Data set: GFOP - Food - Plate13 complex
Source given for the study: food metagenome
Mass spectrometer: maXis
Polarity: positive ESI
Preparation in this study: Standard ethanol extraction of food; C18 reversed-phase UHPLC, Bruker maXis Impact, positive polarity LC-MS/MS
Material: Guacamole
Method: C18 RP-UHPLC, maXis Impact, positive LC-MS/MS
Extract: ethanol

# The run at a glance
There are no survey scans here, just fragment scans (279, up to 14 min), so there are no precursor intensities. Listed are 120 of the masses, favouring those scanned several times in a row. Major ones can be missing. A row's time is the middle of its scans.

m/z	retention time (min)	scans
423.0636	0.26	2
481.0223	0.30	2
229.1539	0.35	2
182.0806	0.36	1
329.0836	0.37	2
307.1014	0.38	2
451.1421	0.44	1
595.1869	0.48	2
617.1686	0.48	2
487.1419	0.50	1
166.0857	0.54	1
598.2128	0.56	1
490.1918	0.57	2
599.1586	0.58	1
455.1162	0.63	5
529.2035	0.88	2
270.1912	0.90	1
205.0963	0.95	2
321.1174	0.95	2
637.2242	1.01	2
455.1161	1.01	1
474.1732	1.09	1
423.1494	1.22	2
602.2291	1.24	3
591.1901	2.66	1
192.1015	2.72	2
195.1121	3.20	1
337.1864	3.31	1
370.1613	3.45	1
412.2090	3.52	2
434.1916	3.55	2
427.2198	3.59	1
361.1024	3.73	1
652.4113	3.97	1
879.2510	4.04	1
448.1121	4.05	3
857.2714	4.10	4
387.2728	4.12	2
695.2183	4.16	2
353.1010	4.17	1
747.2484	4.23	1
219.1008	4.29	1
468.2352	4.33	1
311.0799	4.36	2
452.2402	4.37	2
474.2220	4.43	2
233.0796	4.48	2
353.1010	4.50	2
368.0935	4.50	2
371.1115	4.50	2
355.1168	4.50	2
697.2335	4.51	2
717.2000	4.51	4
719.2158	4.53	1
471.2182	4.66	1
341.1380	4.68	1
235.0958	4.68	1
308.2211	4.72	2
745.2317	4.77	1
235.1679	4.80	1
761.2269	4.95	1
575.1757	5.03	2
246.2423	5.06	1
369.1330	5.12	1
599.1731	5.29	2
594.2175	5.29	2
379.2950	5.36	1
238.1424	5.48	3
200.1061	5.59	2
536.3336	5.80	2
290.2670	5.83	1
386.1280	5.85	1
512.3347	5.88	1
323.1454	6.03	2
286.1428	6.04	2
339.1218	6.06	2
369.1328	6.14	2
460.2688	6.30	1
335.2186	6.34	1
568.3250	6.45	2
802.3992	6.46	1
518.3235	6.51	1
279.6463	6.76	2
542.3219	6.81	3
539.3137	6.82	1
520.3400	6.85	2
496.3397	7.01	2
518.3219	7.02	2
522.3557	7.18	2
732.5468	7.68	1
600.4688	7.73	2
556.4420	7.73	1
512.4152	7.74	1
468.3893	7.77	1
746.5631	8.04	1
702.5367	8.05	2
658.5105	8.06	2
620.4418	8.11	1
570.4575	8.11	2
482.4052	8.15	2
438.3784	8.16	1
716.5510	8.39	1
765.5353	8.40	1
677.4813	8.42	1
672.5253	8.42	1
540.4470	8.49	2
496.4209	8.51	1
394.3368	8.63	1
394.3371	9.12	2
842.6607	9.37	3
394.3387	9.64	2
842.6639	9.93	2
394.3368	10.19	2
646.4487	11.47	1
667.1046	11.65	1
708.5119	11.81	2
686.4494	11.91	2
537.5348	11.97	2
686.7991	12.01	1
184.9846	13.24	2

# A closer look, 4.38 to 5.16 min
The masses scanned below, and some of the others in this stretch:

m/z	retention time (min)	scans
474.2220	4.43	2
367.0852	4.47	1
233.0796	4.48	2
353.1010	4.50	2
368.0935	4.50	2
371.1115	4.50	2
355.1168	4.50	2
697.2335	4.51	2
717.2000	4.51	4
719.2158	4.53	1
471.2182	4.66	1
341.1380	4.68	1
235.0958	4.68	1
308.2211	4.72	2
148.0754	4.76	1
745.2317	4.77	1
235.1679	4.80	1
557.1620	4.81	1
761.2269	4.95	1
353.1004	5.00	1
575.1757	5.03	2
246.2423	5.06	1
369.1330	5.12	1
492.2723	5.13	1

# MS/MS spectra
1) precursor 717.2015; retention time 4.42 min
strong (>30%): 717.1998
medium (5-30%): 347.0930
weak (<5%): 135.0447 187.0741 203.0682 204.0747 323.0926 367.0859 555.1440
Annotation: Likely formula C32H38O17 ([M+Na]+, ion C32H38NaO17+). A better scan would help confirm this.
Peaks: 135.0447: C8H7O2+; 187.0741: C12H11O2+; 203.0682: C10H12NaO3+; 204.0747: C10H13NaO3+•; 347.0930: C12H20NaO10+; 555.1440: C26H28NaO12+; 717.1998: precursor
Possible structures for C32H38O17 [M+Na]+ (probability): 0.17 Sesaminol glucosyl-(1->2)-glucoside, OCC1OC(OC2C(Oc3cc4c(cc3C3OCC5C(c6ccc7c(c6)OCO7)OCC35)OCO4)OC(CO)C(O)C2O)C(O)C(O)C1O; 0.04 Neocuscutoside C, OCC1OC(OCC2OC(Oc3cc4c(cc3C3OCC5C(c6ccc7c(c6)OCO7)OCC35)OCO4)C(O)C(O)C2O)C(O)C(O)C1O; 0.04 OCC1OC(OC2C(CO)OC(Oc3cc4c(cc3C3OCC5C(c6ccc7c(c6)OCO7)OCC35)OCO4)C(O)C2O)C(O)C(O)C1O; 0.03 OCC1OC(OC2C(O)C(CO)OC(Oc3cc4c(cc3C3OCC5C(c6ccc7c(c6)OCO7)OCC35)OCO4)C2O)C(O)C(O)C1O; 0.72 none of these

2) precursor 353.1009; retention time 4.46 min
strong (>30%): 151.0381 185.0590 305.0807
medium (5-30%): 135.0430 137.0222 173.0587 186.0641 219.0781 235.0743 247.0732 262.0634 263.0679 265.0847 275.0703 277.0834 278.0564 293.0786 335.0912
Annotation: Composition C20H17O6+; not identified further.
Peaks: 135.0430: C8H7O2+; 137.0222: C7H5O3+; 151.0381: C8H7O3+; 173.0587: C11H9O2+; 185.0590: C12H9O2+; 235.0743: C16H11O2+; 247.0732: C17H11O2+; 262.0634: C17H10O3+•; 263.0679: C17H11O3+ (loss of C3H6O3); 265.0847: C17H13O3+ (loss of C3H4O3); 275.0703: C18H11O3+ (loss of C2H6O3); 277.0834: C18H13O3+ (loss of C2H4O3); 278.0564: C17H10O4+•; 293.0786: C18H13O4+ (loss of C2H4O2); 305.0807: C19H13O4+ (loss of CH4O2); 335.0912: C20H15O5+ (loss of H2O)

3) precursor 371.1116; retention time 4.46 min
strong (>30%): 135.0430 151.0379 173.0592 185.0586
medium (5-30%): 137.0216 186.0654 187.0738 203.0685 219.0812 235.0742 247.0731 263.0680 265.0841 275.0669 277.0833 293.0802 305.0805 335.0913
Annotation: [M+H]+ of C20H18O7; a weak lead is Oc1c(C2OCC3C(c4ccc5c(c4)OCO5)OCC23)ccc2c1OCO2 or something close to it.
Peaks: 135.0430: C8H7O2+; 151.0379: C8H7O3+; 173.0592: C11H9O2+; 185.0586: C12H9O2+; 187.0738: C12H11O2+; 203.0685: C12H11O3+; 219.0812: C16H11O+; 235.0742: C16H11O2+; 247.0731: C17H11O2+; 263.0680: C17H11O3+; 265.0841: C17H13O3+; 277.0833: C18H13O3+ (loss of C2H6O4); 293.0802: C18H13O4+ (loss of C2H6O3); 305.0805: C19H13O4+; 335.0913: C20H15O5+ (loss of 2 H2O)

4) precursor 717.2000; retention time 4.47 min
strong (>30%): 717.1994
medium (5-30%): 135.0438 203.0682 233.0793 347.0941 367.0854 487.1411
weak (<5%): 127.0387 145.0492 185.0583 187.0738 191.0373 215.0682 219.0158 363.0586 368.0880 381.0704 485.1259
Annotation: [M+Na]+ of C32H38O17; a weak lead is Sesaminol glucosyl-(1->2)-glucoside, OCC1OC(OC2C(Oc3cc4c(cc3C3OCC5C(c6ccc7c(c6)OCO7)OCC35)OCO4)OC(CO)C(O)C2O)C(O)C(O)C1O or something close to it. Likely class: Lignan glycosides. A better scan would help confirm this.
Peaks: 127.0387: C6H7O3+; 135.0438: C8H7O2+; 145.0492: C6H9O4+; 185.0583: C12H9O2+; 187.0738: C12H11O2+; 203.0682: C10H12NaO3+; 717.1994: precursor
Possible structures for C32H38O17 [M+Na]+ (probability): 0.19 Sesaminol glucosyl-(1->2)-glucoside, OCC1OC(OC2C(Oc3cc4c(cc3C3OCC5C(c6ccc7c(c6)OCO7)OCC35)OCO4)OC(CO)C(O)C2O)C(O)C(O)C1O; 0.05 Neocuscutoside C, OCC1OC(OCC2OC(Oc3cc4c(cc3C3OCC5C(c6ccc7c(c6)OCO7)OCC35)OCO4)C(O)C(O)C2O)C(O)C(O)C1O; 0.04 OCC1OC(OC2C(CO)OC(Oc3cc4c(cc3C3OCC5C(c6ccc7c(c6)OCO7)OCC35)OCO4)C(O)C2O)C(O)C(O)C1O; 0.04 OCC1OC(OC2C(O)C(CO)OC(Oc3cc4c(cc3C3OCC5C(c6ccc7c(c6)OCO7)OCC35)OCO4)C2O)C(O)C(O)C1O; 0.68 none of these

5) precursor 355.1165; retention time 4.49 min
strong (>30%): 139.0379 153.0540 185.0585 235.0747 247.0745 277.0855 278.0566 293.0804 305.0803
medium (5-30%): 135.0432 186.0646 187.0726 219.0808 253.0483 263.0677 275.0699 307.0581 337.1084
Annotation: Composition C20H19O6+; not identified further.
Peaks: 135.0432: C8H7O2+; 139.0379: C7H7O3+; 153.0540: C8H9O3+; 185.0585: C12H9O2+; 219.0808: C16H11O+; 235.0747: C16H11O2+; 247.0745: C17H11O2+; 253.0483: C15H9O4+; 275.0699: C18H11O3+; 277.0855: C18H13O3+ (loss of C2H6O3); 278.0566: C17H10O4+•; 293.0804: C18H13O4+ (loss of C2H6O2); 305.0803: C19H13O4+; 307.0581: C18H11O5+; 337.1084: C20H17O5+ (loss of H2O)

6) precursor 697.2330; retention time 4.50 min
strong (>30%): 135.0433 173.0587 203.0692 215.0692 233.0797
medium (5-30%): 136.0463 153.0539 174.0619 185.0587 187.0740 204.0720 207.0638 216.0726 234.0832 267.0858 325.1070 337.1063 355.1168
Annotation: Composition C32H41O17+; not identified further.
Peaks: 135.0433: C8H7O2+; 153.0539: C8H9O3+; 173.0587: C11H9O2+; 185.0587: C12H9O2+; 187.0740: C12H11O2+; 203.0692: C12H11O3+; 207.0638: C11H11O4+; 215.0692: C13H11O3+; 233.0797: C13H13O4+; 267.0858: C13H15O6+; 325.1070: C19H17O5+; 337.1063: C20H17O5+; 355.1168: C20H19O6+

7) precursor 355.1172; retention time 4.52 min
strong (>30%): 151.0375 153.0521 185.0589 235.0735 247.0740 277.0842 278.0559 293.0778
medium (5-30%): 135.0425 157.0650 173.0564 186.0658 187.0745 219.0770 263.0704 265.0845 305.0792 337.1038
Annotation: Composition C20H19O6+; not identified further.
Peaks: 151.0375: C8H7O3+; 157.0650: C11H9O+; 185.0589: C12H9O2+; 186.0658: C12H10O2+•; 187.0745: C12H11O2+; 235.0735: C16H11O2+; 247.0740: C17H11O2+; 263.0704: C17H11O3+ (loss of C3H8O3); 265.0845: C17H13O3+ (loss of C3H6O3); 277.0842: C18H13O3+ (loss of C2H6O3); 278.0559: C17H10O4+•; 305.0792: C19H13O4+; 337.1038: C20H17O5+ (loss of H2O)

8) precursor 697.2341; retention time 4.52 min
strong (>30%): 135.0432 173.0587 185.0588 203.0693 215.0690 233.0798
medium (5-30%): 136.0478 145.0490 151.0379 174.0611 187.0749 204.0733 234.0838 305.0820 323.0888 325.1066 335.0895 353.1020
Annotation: Composition C32H41O17+; not identified further.
Peaks: 135.0432: C8H7O2+; 145.0490: C6H9O4+; 151.0379: C8H7O3+; 173.0587: C11H9O2+; 185.0588: C12H9O2+; 187.0749: C12H11O2+; 203.0693: C12H11O3+; 215.0690: C13H11O3+; 233.0798: C13H13O4+; 305.0820: C19H13O4+; 323.0888: C19H15O5+; 325.1066: C19H17O5+; 335.0895: C20H15O5+; 353.1020: C20H17O6+

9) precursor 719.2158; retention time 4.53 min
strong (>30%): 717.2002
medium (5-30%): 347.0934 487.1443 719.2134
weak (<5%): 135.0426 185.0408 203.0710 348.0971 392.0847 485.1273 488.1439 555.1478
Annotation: Tentative composition C32H40NaO17+. A better scan would help confirm this.

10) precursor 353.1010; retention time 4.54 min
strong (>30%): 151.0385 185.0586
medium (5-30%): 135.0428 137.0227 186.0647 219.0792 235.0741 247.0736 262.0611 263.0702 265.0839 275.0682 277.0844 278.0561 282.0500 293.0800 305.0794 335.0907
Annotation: Comes out with scan 3, and the two masses fit one molecule, C20H18O7, as [M+H]+ there and [M+H-H2O]+ here. The ion is then C20H17O6+.
Peaks: 135.0428: C8H7O2+; 137.0227: C7H5O3+; 151.0385: C8H7O3+; 185.0586: C12H9O2+; 219.0792: C16H11O+; 235.0741: C16H11O2+; 247.0736: C17H11O2+; 263.0702: C17H11O3+ (loss of C3H6O3); 265.0839: C17H13O3+ (loss of C3H4O3); 275.0682: C18H11O3+ (loss of C2H6O3); 277.0844: C18H13O3+ (loss of C2H4O3); 278.0561: C17H10O4+•; 282.0500: C16H10O5+•; 293.0800: C18H13O4+ (loss of C2H4O2); 305.0794: C19H13O4+ (loss of CH4O2); 335.0907: C20H15O5+ (loss of H2O)

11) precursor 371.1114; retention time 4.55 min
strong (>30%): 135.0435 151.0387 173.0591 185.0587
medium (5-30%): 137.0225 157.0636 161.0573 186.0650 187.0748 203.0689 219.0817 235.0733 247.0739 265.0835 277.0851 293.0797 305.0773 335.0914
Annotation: [M+H]+ of C20H18O7; a weak lead is Oc1c(C2OCC3C(c4ccc5c(c4)OCO5)OCC23)ccc2c1OCO2 or something close to it.
Peaks: 135.0435: C8H7O2+; 137.0225: C7H5O3+; 151.0387: C8H7O3+; 157.0636: C11H9O+; 173.0591: C11H9O2+; 185.0587: C12H9O2+; 187.0748: C12H11O2+; 203.0689: C12H11O3+; 235.0733: C16H11O2+; 247.0739: C17H11O2+; 265.0835: C17H13O3+; 277.0851: C18H13O3+ (loss of C2H6O4); 293.0797: C18H13O4+ (loss of C2H6O3); 335.0914: C20H15O5+ (loss of 2 H2O)

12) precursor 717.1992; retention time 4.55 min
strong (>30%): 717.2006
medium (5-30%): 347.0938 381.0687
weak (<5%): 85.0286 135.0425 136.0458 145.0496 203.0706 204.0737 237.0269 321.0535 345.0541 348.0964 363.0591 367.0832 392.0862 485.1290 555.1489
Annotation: [M+Na]+ of C32H38O17; a weak lead is Sesaminol glucosyl-(1->2)-glucoside, OCC1OC(OC2C(Oc3cc4c(cc3C3OCC5C(c6ccc7c(c6)OCO7)OCC35)OCO4)OC(CO)C(O)C2O)C(O)C(O)C1O or something close to it.
Peaks: 85.0286: C4H5O2+; 145.0496: C6H9O4+; 203.0706: C12H11O3+; 347.0938: C12H20NaO10+; 367.0832: C11H20NaO12+; 485.1290: C21H25O13+; 717.2006: precursor
Possible structures for C32H38O17 [M+Na]+ (probability): 0.20 Sesaminol glucosyl-(1->2)-glucoside, OCC1OC(OC2C(Oc3cc4c(cc3C3OCC5C(c6ccc7c(c6)OCO7)OCC35)OCO4)OC(CO)C(O)C2O)C(O)C(O)C1O; 0.05 Neocuscutoside C, OCC1OC(OCC2OC(Oc3cc4c(cc3C3OCC5C(c6ccc7c(c6)OCO7)OCC35)OCO4)C(O)C(O)C2O)C(O)C(O)C1O; 0.04 OCC1OC(OC2C(CO)OC(Oc3cc4c(cc3C3OCC5C(c6ccc7c(c6)OCO7)OCC35)OCO4)C(O)C2O)C(O)C(O)C1O; 0.04 OCC1OC(OC2C(O)C(CO)OC(Oc3cc4c(cc3C3OCC5C(c6ccc7c(c6)OCO7)OCC35)OCO4)C2O)C(O)C(O)C1O; 0.67 none of these

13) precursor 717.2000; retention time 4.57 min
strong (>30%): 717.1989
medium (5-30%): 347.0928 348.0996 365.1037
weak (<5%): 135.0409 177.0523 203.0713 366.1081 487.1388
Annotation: Likely formula C32H38O17 ([M+Na]+, ion C32H38NaO17+).
Peaks: 135.0409: C6H8NaO2+; 177.0523: C8H10NaO3+; 365.1037: C12H22NaO11+; 487.1388: C19H28NaO13+; 717.1989: precursor
Possible structures for C32H38O17 [M+Na]+ (probability): 0.11 Neocuscutoside C, OCC1OC(OCC2OC(Oc3cc4c(cc3C3OCC5C(c6ccc7c(c6)OCO7)OCC35)OCO4)C(O)C(O)C2O)C(O)C(O)C1O; 0.10 O=C(c1ccc2c(c1)OCO2)C1COC(c2ccc3c(c2)OCO3)C1COC1OC(CO)C(O)C(O)C1OC1OC(CO)C(O)C(O)C1O; 0.08 OCC1OC(OC2C(CO)OC(Oc3cc4c(cc3C3OCC5C(c6ccc7c(c6)OCO7)OCC35)OCO4)C(O)C2O)C(O)C(O)C1O; 0.08 OCC1OC(OC2C(O)C(CO)OC(Oc3cc4c(cc3C3OCC5C(c6ccc7c(c6)OCO7)OCC35)OCO4)C2O)C(O)C(O)C1O; 0.06 OCC1OC(OCC2OC(OC3OC(c4ccc5c(c4)OCO5)C4COC(c5ccc6c(c5)OCO6)C34)C(O)C(O)C2O)C(O)C(O)C1O (in silico); 0.57 none of these

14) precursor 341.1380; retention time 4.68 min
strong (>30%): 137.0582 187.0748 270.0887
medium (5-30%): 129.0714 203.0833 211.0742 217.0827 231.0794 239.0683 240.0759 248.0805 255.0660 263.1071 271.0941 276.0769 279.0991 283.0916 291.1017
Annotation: Composition C20H21O5+; not identified further.
Peaks: 187.0748: C12H11O2+; 211.0742: C14H11O2+; 231.0794: C17H11O+; 239.0683: C15H11O3+; 240.0759: C15H12O3+•; 255.0660: C15H11O4+ (loss of C5H10O); 263.1071: C18H15O2+ (loss of C2H6O3); 270.0887: C16H14O4+•; 276.0769: C18H12O3+•; 279.0991: C18H15O3+ (loss of C2H6O2); 291.1017: C19H15O3+

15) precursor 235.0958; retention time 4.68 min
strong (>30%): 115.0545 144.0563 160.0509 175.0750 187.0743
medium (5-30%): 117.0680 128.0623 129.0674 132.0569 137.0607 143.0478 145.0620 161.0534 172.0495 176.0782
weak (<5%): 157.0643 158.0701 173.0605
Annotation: Composition C13H15O4+; not identified further.
Peaks: 115.0545: C9H7+; 143.0478: C10H7O+ (loss of C3H8O3); 144.0563: C10H8O+•; 157.0643: C11H9O+ (loss of C2H6O3); 160.0509: C10H8O2+•; 175.0750: C11H11O2+ (loss of C2H4O2); 187.0743: C12H11O2+ (loss of CH4O2)
Possible structures for C13H16O5 [M+H-H2O]+ (probability): 0.11 COc1cc(C2OCC3C(O)OCC23)ccc1O (in silico); 0.89 none of these

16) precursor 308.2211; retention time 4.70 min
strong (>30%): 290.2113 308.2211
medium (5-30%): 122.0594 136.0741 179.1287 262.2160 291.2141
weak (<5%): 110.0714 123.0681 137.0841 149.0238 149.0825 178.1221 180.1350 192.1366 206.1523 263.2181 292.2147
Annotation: Likely formula C18H29NO3 ([M+H]+, ion C18H30NO3+).
Peaks: 122.0594: C7H8NO+; 192.1366: C12H18NO+; 262.2160: C17H28NO+ (loss of CH2O2); 290.2113: C18H28NO2+ (loss of H2O); 308.2211: precursor

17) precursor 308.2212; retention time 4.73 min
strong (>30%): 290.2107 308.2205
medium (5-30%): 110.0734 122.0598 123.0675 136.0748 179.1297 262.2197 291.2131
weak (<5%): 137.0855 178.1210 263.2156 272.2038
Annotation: Likely formula C18H29NO3 ([M+H]+, ion C18H30NO3+).
Peaks: 122.0598: C7H8NO+; 136.0748: C8H10NO+; 178.1210: C11H16NO+; 179.1297: C11H17NO+•; 290.2107: C18H28NO2+ (loss of H2O); 308.2205: precursor

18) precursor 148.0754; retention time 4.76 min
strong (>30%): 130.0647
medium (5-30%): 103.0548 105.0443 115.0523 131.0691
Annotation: Likely formula C9H9NO ([M+H]+, ion C9H10NO+).
Peaks: 103.0548: C8H7+ (loss of CH3NO); 130.0647: C9H8N+ (loss of H2O)
Possible structures for C9H9NO [M+H]+ (probability): 0.17 (NE)-N-[(E)-3-phenylprop-2-enylidene]hydroxylamine, ON=CC=Cc1ccccc1; 0.04 2-Indanone oxime, ON=C1Cc2ccccc2C1; 0.03 (NE)-N-(2,3-dihydroinden-1-ylidene)hydroxylamine, ON=C1CCc2ccccc21; 0.76 none of these

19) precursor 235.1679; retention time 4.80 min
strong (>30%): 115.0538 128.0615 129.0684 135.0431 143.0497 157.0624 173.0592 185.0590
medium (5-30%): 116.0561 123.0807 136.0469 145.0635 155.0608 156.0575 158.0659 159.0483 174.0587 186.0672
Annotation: By mass alone: 123.0807 C8H11O+. No confident formula. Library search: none.

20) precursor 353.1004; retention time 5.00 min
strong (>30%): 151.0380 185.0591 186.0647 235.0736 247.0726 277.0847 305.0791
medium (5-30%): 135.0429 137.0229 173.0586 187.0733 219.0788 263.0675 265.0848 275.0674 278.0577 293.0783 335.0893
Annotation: Composition C20H17O6+; not identified further.
Peaks: 135.0429: C8H7O2+; 137.0229: C7H5O3+; 151.0380: C8H7O3+; 173.0586: C11H9O2+; 185.0591: C12H9O2+; 219.0788: C16H11O+; 235.0736: C16H11O2+; 265.0848: C17H13O3+ (loss of C3H4O3); 277.0847: C18H13O3+ (loss of C2H4O3); 278.0577: C17H10O4+•; 293.0783: C18H13O4+ (loss of C2H4O2); 305.0791: C19H13O4+ (loss of CH4O2); 335.0893: C20H15O5+ (loss of H2O)

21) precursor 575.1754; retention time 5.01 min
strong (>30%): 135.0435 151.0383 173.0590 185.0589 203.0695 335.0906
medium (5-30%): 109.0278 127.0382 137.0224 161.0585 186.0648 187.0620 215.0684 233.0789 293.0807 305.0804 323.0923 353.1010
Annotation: Likely formula C28H30O13 ([M+H]+, ion C28H31O13+).
Peaks: 109.0278: C6H5O2+; 127.0382: C6H7O3+; 135.0435: C8H7O2+; 137.0224: C7H5O3+; 151.0383: C8H7O3+; 161.0585: C10H9O2+; 173.0590: C11H9O2+; 185.0589: C12H9O2+; 203.0695: C12H11O3+; 215.0684: C13H11O3+; 233.0789: C13H13O4+; 293.0807: C18H13O4+; 305.0804: C19H13O4+; 323.0923: C19H15O5+; 335.0906: C20H15O5+; 353.1010: C20H17O6+
Possible structures for C28H30O13 [M+H]+ (probability): 0.19 CC(=O)OCC1OC(Oc2cc3c(cc2C2OCC4C(c5ccc6c(c5)OCO6)OCC24)OCO3)C(O)C(O)C1O (in silico); 0.81 none of these

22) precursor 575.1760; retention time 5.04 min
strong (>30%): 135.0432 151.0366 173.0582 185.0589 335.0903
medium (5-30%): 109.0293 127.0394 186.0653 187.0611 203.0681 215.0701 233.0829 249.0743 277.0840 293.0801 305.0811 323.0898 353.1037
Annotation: Likely formula C28H30O13 ([M+H]+, ion C28H31O13+). Likely class: Lignan glycosides.
Peaks: 127.0394: C6H7O3+; 135.0432: C8H7O2+; 173.0582: C11H9O2+; 185.0589: C12H9O2+; 215.0701: C13H11O3+; 249.0743: C13H13O5+; 277.0840: C18H13O3+; 293.0801: C18H13O4+; 305.0811: C19H13O4+; 323.0898: C19H15O5+; 335.0903: C20H15O5+
Possible structures for C28H30O13 [M+H]+ (probability): 0.19 CC(=O)OCC1OC(Oc2cc3c(cc2C2OCC4C(c5ccc6c(c5)OCO6)OCC24)OCO3)C(O)C(O)C1O (in silico); 0.81 none of these

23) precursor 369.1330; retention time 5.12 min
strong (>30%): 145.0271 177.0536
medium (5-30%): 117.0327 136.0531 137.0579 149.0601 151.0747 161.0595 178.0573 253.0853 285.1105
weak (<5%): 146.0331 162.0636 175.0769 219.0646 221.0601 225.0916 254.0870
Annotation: Putatively curcumin (C21H20O6, [M+H]+): COc1cc(C=CC(=O)CC(=O)C=Cc2ccc(O)c(OC)c2)ccc1O Ambiguous: COc1cc(C=CC(=O)C=C(O)C=Cc2ccc(O)c(OC)c2)ccc1O fits too.
Peaks: 117.0327: C8H5O+; 145.0271: C9H5O2+; 149.0601: C9H9O2+; 151.0747: C9H11O2+; 161.0595: C10H9O2+; 177.0536: C10H9O3+; 219.0646: C12H11O4+; 221.0601: C15H9O2+; 225.0916: C15H13O2+; 253.0853: C16H13O3+; 285.1105: C17H17O4+ (loss of C4H4O2)

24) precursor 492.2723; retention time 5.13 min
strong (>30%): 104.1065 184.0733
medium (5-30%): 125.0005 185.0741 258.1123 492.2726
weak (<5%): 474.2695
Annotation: By mass alone: 104.1065 C5H14NO+. Ranked ion formulas (unconfirmed): C22H42N3O7S+ 0.09. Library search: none.

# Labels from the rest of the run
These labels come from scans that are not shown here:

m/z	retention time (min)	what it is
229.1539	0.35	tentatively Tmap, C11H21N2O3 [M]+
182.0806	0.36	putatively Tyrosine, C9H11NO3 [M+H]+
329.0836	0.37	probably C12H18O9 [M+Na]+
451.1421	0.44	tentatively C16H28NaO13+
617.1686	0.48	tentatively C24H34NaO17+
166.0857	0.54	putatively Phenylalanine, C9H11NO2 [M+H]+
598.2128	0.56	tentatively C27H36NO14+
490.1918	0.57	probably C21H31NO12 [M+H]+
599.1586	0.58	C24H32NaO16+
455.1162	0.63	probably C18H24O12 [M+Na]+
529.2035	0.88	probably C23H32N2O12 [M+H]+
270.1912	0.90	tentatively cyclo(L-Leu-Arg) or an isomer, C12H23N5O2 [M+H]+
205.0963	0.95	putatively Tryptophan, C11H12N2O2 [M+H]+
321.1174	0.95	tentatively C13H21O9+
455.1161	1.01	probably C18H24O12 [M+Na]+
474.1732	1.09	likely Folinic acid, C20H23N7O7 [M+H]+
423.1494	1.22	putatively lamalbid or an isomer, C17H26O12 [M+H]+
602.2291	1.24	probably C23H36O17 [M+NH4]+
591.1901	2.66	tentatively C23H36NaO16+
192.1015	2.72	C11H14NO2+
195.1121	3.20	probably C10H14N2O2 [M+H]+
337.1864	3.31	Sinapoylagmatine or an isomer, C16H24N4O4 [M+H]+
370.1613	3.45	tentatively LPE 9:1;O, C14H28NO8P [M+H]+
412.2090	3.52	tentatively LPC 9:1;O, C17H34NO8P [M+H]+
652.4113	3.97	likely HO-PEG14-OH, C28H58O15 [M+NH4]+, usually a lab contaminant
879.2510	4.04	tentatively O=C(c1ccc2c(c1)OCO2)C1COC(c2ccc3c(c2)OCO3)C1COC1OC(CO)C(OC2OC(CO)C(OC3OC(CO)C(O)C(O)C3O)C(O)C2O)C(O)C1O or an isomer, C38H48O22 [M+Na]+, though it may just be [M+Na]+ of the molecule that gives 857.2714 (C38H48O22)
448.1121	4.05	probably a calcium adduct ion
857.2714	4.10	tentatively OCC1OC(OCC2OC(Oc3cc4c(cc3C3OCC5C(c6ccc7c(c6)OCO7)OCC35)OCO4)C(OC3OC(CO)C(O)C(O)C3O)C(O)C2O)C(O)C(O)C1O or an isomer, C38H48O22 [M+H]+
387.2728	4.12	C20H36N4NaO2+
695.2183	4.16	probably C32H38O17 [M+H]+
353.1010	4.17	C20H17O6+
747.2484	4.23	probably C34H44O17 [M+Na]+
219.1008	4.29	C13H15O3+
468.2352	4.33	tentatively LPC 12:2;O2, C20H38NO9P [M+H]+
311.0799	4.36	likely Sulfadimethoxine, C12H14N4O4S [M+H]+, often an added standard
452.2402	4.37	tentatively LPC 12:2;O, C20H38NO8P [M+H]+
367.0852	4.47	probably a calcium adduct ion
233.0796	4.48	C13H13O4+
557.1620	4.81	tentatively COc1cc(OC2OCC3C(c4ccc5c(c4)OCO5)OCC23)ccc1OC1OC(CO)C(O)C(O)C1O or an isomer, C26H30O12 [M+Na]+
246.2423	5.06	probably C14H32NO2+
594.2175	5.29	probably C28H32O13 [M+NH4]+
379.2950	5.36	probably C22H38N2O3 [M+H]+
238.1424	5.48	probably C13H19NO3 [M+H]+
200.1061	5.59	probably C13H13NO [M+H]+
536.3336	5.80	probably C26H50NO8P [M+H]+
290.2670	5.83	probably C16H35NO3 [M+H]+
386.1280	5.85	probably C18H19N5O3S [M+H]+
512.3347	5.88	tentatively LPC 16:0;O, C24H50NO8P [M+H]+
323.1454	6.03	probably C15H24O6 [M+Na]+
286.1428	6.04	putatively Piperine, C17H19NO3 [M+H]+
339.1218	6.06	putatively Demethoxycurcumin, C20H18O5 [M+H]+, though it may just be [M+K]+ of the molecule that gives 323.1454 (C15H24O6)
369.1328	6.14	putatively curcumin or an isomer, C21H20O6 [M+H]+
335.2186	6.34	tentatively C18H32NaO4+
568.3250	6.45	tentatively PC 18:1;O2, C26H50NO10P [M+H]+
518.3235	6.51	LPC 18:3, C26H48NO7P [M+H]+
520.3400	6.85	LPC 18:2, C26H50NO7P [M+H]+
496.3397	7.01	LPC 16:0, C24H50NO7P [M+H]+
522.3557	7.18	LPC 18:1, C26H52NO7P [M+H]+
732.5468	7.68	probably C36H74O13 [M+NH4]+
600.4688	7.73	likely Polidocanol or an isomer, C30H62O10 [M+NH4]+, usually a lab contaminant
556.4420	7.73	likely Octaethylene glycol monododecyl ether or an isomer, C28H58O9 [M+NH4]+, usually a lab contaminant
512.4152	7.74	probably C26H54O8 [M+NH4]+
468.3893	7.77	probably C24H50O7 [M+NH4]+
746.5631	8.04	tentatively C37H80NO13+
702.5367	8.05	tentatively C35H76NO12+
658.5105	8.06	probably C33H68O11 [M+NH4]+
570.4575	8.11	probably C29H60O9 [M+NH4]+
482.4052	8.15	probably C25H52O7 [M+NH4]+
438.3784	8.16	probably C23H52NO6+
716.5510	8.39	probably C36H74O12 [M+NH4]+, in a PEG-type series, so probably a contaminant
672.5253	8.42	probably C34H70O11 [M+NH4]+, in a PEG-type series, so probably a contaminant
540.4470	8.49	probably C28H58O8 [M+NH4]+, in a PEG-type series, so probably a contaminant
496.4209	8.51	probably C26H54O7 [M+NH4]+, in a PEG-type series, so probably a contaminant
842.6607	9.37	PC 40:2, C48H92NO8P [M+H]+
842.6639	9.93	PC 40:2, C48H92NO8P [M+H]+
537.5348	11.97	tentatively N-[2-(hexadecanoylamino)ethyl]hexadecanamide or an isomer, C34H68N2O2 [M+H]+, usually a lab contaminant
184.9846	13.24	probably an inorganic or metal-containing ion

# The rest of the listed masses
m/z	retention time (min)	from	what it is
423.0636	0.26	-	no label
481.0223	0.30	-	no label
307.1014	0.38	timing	probably [M+H]+ of the molecule that gives 329.0836 (C12H18O9)
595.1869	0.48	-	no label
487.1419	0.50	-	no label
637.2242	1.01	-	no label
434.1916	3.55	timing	probably [M+Na]+ of the molecule that gives 412.2090 (tentatively LPC 9:1;O)
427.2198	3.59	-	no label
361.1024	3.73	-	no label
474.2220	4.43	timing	probably [M+Na]+ of the molecule that gives 452.2402 (tentatively LPC 12:2;O)
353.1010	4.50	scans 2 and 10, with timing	probably [M+H-H2O]+ of the molecule that gives 371.1115 (C20H18O7)
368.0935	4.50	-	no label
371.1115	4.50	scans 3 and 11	tentatively Oc1c(C2OCC3C(c4ccc5c(c4)OCO5)OCC23)ccc2c1OCO2 or an isomer, C20H18O7 [M+H]+
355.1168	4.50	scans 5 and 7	C20H19O6+
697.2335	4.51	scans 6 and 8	C32H41O17+
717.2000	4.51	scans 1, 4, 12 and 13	tentatively Sesaminol glucosyl-(1->2)-glucoside or an isomer, C32H38O17 [M+Na]+
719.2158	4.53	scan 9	tentatively C32H40NaO17+
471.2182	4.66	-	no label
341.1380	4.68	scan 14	C20H21O5+
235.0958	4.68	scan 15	C13H15O4+
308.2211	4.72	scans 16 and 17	probably C18H29NO3 [M+H]+
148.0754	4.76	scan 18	probably C9H9NO [M+H]+
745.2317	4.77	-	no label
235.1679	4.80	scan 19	no label
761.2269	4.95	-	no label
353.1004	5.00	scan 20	C20H17O6+
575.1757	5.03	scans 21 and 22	probably C28H30O13 [M+H]+
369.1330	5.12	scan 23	putatively curcumin or an isomer, C21H20O6 [M+H]+
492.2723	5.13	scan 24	no label
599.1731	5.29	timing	probably [M+Na]+ of the molecule that gives 594.2175 (C28H32O13)
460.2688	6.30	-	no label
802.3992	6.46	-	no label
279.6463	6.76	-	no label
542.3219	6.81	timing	probably [M+Na]+ of the molecule that gives 520.3400 (LPC 18:2)
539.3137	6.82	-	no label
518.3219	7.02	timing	probably [M+Na]+ of the molecule that gives 496.3397 (LPC 16:0)
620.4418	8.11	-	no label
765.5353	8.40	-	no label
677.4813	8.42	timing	probably [M+Na]+ of the molecule that gives 672.5253 (C34H70O11), in a PEG-type series, so probably a contaminant
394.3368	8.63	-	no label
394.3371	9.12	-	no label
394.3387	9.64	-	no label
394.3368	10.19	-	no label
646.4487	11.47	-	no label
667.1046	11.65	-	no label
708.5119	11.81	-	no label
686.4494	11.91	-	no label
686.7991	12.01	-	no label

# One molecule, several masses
- At 0.37 min, 2 masses probably come from one molecule, C12H18O9: 329.0836 [M+Na]+ and 307.1014 [M+H]+.
- At 3.52 min, 2 masses probably come from one molecule, tentatively LPC 9:1;O (C17H34NO8P): 412.2090 [M+H]+ and 434.1916 [M+Na]+.
- At 4.37 min, 2 masses probably come from one molecule, tentatively LPC 12:2;O (C20H38NO8P): 452.2402 [M+H]+ and 474.2220 [M+Na]+.
- At 4.50 min, 2 masses probably come from one molecule, tentatively Oc1c(C2OCC3C(c4ccc5c(c4)OCO5)OCC23)ccc2c1OCO2 or an isomer (C20H18O7): 371.1115 [M+H]+ and 353.1010 [M+H-H2O]+.
- At 5.29 min, 2 masses probably come from one molecule, C28H32O13: 594.2175 [M+NH4]+ and 599.1731 [M+Na]+.
- At 6.85 min, 2 masses probably come from one molecule, LPC 18:2 (C26H50NO7P): 520.3400 [M+H]+ and 542.3219 [M+Na]+.
- At 7.01 min, 2 masses probably come from one molecule, LPC 16:0 (C24H50NO7P): 496.3397 [M+H]+ and 518.3219 [M+Na]+.
- At 8.42 min, 2 masses probably come from one molecule, C34H70O11, in a PEG-type series, so probably a contaminant: 672.5253 [M+NH4]+ and 677.4813 [M+Na]+.